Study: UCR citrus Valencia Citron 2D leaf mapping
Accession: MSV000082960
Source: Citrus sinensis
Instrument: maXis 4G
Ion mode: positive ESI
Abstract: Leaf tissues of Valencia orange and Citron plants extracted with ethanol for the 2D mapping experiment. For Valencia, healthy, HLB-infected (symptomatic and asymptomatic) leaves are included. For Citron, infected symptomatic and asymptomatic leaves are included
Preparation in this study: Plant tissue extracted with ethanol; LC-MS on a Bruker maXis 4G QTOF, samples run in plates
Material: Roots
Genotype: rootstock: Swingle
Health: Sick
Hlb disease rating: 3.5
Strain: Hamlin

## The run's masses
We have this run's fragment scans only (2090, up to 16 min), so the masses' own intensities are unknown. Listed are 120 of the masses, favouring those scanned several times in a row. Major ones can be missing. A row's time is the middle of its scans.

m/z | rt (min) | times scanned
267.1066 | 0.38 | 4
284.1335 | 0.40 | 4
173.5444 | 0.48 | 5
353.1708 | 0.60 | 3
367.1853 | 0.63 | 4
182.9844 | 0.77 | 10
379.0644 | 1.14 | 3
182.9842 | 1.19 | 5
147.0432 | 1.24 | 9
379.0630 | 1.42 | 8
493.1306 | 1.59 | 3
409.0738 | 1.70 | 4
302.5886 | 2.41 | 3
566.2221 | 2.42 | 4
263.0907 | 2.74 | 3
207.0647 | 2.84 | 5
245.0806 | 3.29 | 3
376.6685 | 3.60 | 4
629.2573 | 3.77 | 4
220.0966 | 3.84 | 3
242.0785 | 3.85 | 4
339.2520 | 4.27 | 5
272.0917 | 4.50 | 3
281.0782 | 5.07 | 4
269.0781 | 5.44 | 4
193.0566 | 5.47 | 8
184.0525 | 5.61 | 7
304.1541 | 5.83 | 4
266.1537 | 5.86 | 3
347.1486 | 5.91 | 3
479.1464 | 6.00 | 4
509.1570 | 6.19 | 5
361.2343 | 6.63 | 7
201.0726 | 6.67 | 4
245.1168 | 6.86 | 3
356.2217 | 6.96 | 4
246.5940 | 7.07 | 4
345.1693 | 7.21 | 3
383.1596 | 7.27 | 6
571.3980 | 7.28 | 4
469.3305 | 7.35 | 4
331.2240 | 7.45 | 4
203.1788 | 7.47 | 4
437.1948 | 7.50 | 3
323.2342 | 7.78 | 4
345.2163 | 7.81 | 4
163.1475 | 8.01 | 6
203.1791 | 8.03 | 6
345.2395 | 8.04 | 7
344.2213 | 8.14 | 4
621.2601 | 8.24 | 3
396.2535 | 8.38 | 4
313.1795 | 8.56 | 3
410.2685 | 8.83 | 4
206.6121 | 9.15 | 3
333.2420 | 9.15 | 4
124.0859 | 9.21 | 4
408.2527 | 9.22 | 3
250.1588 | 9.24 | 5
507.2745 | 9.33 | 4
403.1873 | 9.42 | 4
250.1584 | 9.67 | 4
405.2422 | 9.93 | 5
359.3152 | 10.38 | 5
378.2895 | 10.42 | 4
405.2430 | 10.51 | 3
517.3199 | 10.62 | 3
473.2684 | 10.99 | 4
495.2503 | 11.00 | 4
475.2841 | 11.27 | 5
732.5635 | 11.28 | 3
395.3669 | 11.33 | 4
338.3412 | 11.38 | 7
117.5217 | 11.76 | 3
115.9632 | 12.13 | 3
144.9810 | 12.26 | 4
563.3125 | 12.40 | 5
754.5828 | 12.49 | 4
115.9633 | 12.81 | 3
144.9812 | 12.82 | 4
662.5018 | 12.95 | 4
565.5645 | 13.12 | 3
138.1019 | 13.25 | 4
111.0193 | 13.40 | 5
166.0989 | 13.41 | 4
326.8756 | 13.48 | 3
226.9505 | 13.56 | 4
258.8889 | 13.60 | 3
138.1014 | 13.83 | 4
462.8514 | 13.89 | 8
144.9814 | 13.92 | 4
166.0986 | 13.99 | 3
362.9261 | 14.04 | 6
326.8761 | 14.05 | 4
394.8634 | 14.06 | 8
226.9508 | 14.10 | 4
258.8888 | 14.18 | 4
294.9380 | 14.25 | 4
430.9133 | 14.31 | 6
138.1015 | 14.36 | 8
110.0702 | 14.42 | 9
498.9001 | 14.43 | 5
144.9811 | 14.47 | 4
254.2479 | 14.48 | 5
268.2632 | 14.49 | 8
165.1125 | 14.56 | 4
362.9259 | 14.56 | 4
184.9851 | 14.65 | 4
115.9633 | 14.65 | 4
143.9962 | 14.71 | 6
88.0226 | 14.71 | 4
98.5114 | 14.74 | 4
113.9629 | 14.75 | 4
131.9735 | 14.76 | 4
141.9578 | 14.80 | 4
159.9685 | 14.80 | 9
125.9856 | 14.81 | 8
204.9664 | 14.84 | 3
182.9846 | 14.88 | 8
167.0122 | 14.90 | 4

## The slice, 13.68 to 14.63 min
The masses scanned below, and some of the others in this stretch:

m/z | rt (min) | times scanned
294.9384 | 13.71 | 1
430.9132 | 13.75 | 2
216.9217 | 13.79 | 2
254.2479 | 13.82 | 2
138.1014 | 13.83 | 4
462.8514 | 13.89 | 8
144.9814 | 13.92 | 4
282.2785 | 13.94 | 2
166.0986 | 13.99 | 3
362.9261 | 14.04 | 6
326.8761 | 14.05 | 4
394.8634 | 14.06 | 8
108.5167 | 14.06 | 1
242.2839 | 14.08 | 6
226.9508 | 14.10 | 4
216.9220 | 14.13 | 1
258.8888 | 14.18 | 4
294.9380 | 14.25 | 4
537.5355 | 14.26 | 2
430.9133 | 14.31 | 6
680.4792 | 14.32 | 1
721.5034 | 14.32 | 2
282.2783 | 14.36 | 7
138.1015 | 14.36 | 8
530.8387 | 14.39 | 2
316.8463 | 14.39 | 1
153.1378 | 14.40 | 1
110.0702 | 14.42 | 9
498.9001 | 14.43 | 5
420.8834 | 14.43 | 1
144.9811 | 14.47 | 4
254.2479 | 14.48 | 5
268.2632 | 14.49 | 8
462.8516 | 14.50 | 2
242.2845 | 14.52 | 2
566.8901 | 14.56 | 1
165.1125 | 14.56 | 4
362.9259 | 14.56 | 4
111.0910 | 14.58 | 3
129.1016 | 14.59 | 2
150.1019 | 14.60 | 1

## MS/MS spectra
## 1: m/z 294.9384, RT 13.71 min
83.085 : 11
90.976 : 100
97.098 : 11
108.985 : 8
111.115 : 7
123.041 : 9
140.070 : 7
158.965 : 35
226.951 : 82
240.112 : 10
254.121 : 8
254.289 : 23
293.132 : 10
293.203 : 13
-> Likely salt cluster ion. Confidence 0.80.

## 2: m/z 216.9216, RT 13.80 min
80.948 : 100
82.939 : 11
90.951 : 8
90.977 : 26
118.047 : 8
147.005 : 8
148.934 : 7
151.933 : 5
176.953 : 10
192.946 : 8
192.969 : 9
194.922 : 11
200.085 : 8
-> Tentative composition C5H4Cl3O3+. A better scan would help confirm this. Much of the strong signal is not assigned to this ion.

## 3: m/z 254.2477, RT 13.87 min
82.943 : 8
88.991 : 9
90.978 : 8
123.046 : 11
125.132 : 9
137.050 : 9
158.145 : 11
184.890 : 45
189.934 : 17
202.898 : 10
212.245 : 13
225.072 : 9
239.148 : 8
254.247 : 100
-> Tentative composition C16H32NO+. A better scan would help confirm this.

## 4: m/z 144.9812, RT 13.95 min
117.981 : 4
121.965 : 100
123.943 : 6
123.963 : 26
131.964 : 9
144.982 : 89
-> Likely inorganic or metal-containing ion. Confidence 0.80.

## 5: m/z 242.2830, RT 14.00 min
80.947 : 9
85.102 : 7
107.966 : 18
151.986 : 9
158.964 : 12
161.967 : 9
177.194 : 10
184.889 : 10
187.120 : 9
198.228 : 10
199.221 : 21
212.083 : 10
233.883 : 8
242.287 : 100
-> Fragments with one fitting formula: 85.102 C6H13+.

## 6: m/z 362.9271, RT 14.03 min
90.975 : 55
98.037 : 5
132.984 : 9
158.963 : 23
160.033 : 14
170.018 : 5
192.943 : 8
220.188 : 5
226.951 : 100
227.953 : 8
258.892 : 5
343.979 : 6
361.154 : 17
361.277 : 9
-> Likely salt cluster ion. Confidence 0.80.

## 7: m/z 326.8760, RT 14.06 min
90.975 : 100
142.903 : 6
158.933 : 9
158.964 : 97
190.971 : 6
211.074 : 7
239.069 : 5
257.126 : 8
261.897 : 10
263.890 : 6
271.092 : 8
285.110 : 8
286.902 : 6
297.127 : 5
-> Likely inorganic or metal-containing ion. Confidence 0.80.

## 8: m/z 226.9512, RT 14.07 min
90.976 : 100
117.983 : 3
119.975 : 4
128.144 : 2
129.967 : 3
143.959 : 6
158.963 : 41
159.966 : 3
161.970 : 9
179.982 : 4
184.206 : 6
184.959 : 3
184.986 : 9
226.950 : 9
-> Likely salt cluster ion. Confidence 0.80.

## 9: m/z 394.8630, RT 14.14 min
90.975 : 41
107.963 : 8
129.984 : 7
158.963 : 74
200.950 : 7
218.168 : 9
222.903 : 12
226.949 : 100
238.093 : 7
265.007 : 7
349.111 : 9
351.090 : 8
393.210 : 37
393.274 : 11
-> Likely inorganic or metal-containing ion. Confidence 0.80.

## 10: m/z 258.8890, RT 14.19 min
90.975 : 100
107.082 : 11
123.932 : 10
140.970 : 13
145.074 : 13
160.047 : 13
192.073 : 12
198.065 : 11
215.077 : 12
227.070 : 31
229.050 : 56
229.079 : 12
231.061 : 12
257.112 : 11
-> Reads as salt cluster ion (CH5O4Cl2Na3K+). A better scan would help confirm this. Confidence 0.94.

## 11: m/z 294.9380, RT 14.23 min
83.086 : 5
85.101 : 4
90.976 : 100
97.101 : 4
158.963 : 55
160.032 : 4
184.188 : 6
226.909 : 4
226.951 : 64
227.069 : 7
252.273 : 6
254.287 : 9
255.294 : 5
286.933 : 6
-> Likely salt cluster ion. Confidence 0.80.

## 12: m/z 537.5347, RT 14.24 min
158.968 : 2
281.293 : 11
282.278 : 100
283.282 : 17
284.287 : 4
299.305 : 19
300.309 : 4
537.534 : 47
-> [M+H]+ of C34H68N2O2; a weak lead is N-[2-(hexadecanoylamino)ethyl]hexadecanamide, CCCCCCCCCCCCCCCC(=O)NCCNC(=O)CCCCCCCCCCCCCCC or something close to it. Confidence 0.68. Likely class: Fatty Acyls.
Peak formulas, by exact mass:
  281.293 C18H37N2+
  282.278 C18H36NO+
  299.305 C18H39N2O+
  537.534 precursor

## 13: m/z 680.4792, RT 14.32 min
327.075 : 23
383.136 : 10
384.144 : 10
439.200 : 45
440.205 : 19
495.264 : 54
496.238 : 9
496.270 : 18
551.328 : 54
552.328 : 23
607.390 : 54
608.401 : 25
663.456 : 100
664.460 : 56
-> [M+NH4]+ of C42H63O4P, probably Tris(2,4-di-tert-butylphenyl)phosphate, CC(C)(C)c1ccc(OP(=O)(Oc2ccc(C(C)(C)C)cc2C(C)(C)C)Oc2ccc(C(C)(C)C)cc2C(C)(C)C)c(C(C)(C)C)c1. Confidence 0.82. Likely class: Organic phosphoric acids and derivatives.
Peak formulas, by exact mass:
  327.075 C18H16O4P+
  383.136 C22H24O4P+
  439.200 C26H32O4P+
  495.264 C30H40O4P+
  551.328 C34H48O4P+
  607.390 C38H56O4P+ (C4H11N lost)
  663.456 C42H64O4P+ (NH3 lost)
Candidates for C42H63O4P [M+NH4]+, with the chance of each:
  Tris(2,4-di-tert-butylphenyl)phosphate, CC(C)(C)c1ccc(OP(=O)(Oc2ccc(C(C)(C)C)cc2C(C)(C)C)Oc2ccc(C(C)(C)C)cc2C(C)(C)C)c(C(C)(C)C)c1: 0.82
  not listed: 0.18

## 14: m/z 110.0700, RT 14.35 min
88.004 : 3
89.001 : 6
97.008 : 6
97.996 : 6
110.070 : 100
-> Likely formula C5H7N3 ([M+H]+, ion C5H8N3+).

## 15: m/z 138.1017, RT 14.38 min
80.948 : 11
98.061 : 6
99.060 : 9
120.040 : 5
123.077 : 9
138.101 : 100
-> Composition C7H12N3+; not identified further. A better scan would help confirm this.

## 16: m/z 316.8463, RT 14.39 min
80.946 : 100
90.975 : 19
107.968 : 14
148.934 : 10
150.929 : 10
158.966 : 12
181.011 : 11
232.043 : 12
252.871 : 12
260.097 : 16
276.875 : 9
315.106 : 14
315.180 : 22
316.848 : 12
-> Likely inorganic or metal-containing ion. A better scan would help confirm this. Confidence 0.70.

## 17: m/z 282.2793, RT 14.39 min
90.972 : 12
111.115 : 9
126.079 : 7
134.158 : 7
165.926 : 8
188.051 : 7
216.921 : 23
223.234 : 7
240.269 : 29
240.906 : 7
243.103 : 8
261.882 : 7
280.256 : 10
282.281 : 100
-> Mass differences fit C2H2O to 240.269. Fragments with one fitting formula: 111.115 C8H15+.

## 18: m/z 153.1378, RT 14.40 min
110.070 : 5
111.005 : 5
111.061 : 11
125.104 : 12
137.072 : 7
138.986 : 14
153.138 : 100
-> Tentative composition C9H17N2+. A better scan would help confirm this.

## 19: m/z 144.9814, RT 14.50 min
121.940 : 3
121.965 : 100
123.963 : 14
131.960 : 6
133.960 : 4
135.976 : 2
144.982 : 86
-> Likely inorganic or metal-containing ion. Confidence 0.80.

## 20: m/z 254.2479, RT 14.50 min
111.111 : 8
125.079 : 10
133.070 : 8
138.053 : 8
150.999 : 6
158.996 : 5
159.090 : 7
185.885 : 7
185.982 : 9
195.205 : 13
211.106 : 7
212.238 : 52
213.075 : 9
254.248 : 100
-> Composition C16H32NO+; not identified further. A better scan would help confirm this.

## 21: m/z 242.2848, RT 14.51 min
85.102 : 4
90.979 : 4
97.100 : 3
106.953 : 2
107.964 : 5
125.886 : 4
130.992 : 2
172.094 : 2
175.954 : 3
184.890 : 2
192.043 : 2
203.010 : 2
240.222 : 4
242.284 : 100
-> Tentative composition C16H36N+.

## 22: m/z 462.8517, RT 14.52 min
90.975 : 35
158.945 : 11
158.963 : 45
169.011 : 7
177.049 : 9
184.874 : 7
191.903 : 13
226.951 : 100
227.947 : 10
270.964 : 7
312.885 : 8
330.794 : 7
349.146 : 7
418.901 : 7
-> Likely inorganic or metal-containing ion. Confidence 0.80.

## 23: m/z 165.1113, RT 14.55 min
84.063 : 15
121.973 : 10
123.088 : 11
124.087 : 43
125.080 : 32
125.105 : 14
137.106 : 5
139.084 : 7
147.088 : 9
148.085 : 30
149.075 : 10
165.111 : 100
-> Tentative composition C6H14N4Na+. This spectrum alone may not be enough to confirm it. Confidence 0.70.
Peak formulas, by exact mass:
  123.088 C5H12N2Na+ (CH2N2 lost)
  124.087 C6H10N3+
  125.105 C5H14N2Na+ (CN2 lost)
  165.111 precursor

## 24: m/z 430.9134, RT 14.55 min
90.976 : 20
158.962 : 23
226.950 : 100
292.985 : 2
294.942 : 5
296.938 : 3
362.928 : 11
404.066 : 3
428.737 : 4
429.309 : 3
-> Likely salt cluster ion. Confidence 0.80.

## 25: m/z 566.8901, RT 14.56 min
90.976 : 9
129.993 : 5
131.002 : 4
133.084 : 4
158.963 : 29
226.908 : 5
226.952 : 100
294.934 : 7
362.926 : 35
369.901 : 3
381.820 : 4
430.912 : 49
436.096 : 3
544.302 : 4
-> Likely salt cluster ion. Confidence 0.80.

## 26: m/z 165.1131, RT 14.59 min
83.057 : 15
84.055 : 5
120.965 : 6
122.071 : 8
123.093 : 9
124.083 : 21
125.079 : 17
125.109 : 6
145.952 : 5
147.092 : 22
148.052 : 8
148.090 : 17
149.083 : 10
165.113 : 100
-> Composition C8H13N4+; not identified further. A better scan would help confirm this.

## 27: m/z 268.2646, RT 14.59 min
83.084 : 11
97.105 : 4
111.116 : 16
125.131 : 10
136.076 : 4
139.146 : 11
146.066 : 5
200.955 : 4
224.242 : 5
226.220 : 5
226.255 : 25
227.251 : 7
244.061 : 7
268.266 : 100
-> Mass differences fit C2H2O to 226.255. Fragments with one fitting formula: 111.116 C8H15+, 83.084 C6H11+.

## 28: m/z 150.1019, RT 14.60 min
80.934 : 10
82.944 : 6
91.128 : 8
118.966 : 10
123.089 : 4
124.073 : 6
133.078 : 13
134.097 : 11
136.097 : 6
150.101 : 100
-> Composition C8H12N3+; not identified further. A better scan would help confirm this.

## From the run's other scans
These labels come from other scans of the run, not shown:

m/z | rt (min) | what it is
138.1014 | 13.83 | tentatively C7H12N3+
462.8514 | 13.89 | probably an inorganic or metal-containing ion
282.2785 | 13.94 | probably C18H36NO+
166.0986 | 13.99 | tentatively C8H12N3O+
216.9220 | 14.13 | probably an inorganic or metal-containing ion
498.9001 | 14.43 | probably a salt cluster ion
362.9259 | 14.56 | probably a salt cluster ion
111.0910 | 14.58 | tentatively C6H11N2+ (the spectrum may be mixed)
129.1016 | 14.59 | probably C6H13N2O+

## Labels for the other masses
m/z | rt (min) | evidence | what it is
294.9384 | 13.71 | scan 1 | probably a salt cluster ion
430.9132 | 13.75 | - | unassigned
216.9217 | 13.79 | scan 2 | tentatively C5H4Cl3O3+ (the spectrum may be mixed)
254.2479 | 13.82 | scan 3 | tentatively C16H32NO+
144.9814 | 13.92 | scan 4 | probably an inorganic or metal-containing ion
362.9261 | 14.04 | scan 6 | probably a salt cluster ion
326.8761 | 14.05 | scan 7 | probably an inorganic or metal-containing ion
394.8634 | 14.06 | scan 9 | probably an inorganic or metal-containing ion
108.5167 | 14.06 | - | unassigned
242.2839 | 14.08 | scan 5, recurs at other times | unassigned (perhaps background, or a peak's tail)
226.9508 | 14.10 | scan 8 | probably a salt cluster ion
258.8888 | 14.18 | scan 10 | probably a salt cluster ion
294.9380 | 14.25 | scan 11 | probably a salt cluster ion
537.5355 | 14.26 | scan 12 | tentatively N-[2-(hexadecanoylamino)ethyl]hexadecanamide or an isomer, C34H68N2O2 [M+H]+, usually a lab contaminant
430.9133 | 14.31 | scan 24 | probably a salt cluster ion
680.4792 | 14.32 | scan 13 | likely Tris(2,4-di-tert-butylphenyl)phosphate, C42H63O4P [M+NH4]+, usually a lab contaminant
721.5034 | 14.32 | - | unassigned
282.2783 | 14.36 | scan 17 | unassigned
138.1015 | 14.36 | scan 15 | probably C7H12N3+
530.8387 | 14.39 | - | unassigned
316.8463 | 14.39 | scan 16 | probably an inorganic or metal-containing ion
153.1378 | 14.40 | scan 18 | tentatively C9H17N2+
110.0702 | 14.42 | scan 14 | probably C5H7N3 [M+H]+
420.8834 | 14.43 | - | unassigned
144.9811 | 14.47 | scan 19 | probably an inorganic or metal-containing ion
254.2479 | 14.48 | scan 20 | probably C16H32NO+
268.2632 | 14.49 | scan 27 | unassigned
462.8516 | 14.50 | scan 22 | probably an inorganic or metal-containing ion
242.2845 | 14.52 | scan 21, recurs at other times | tentatively C16H36N+ (perhaps background, or a peak's tail)
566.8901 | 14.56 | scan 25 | probably a salt cluster ion
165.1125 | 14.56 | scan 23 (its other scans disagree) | tentatively C6H14N4Na+
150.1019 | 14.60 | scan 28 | probably C8H12N3+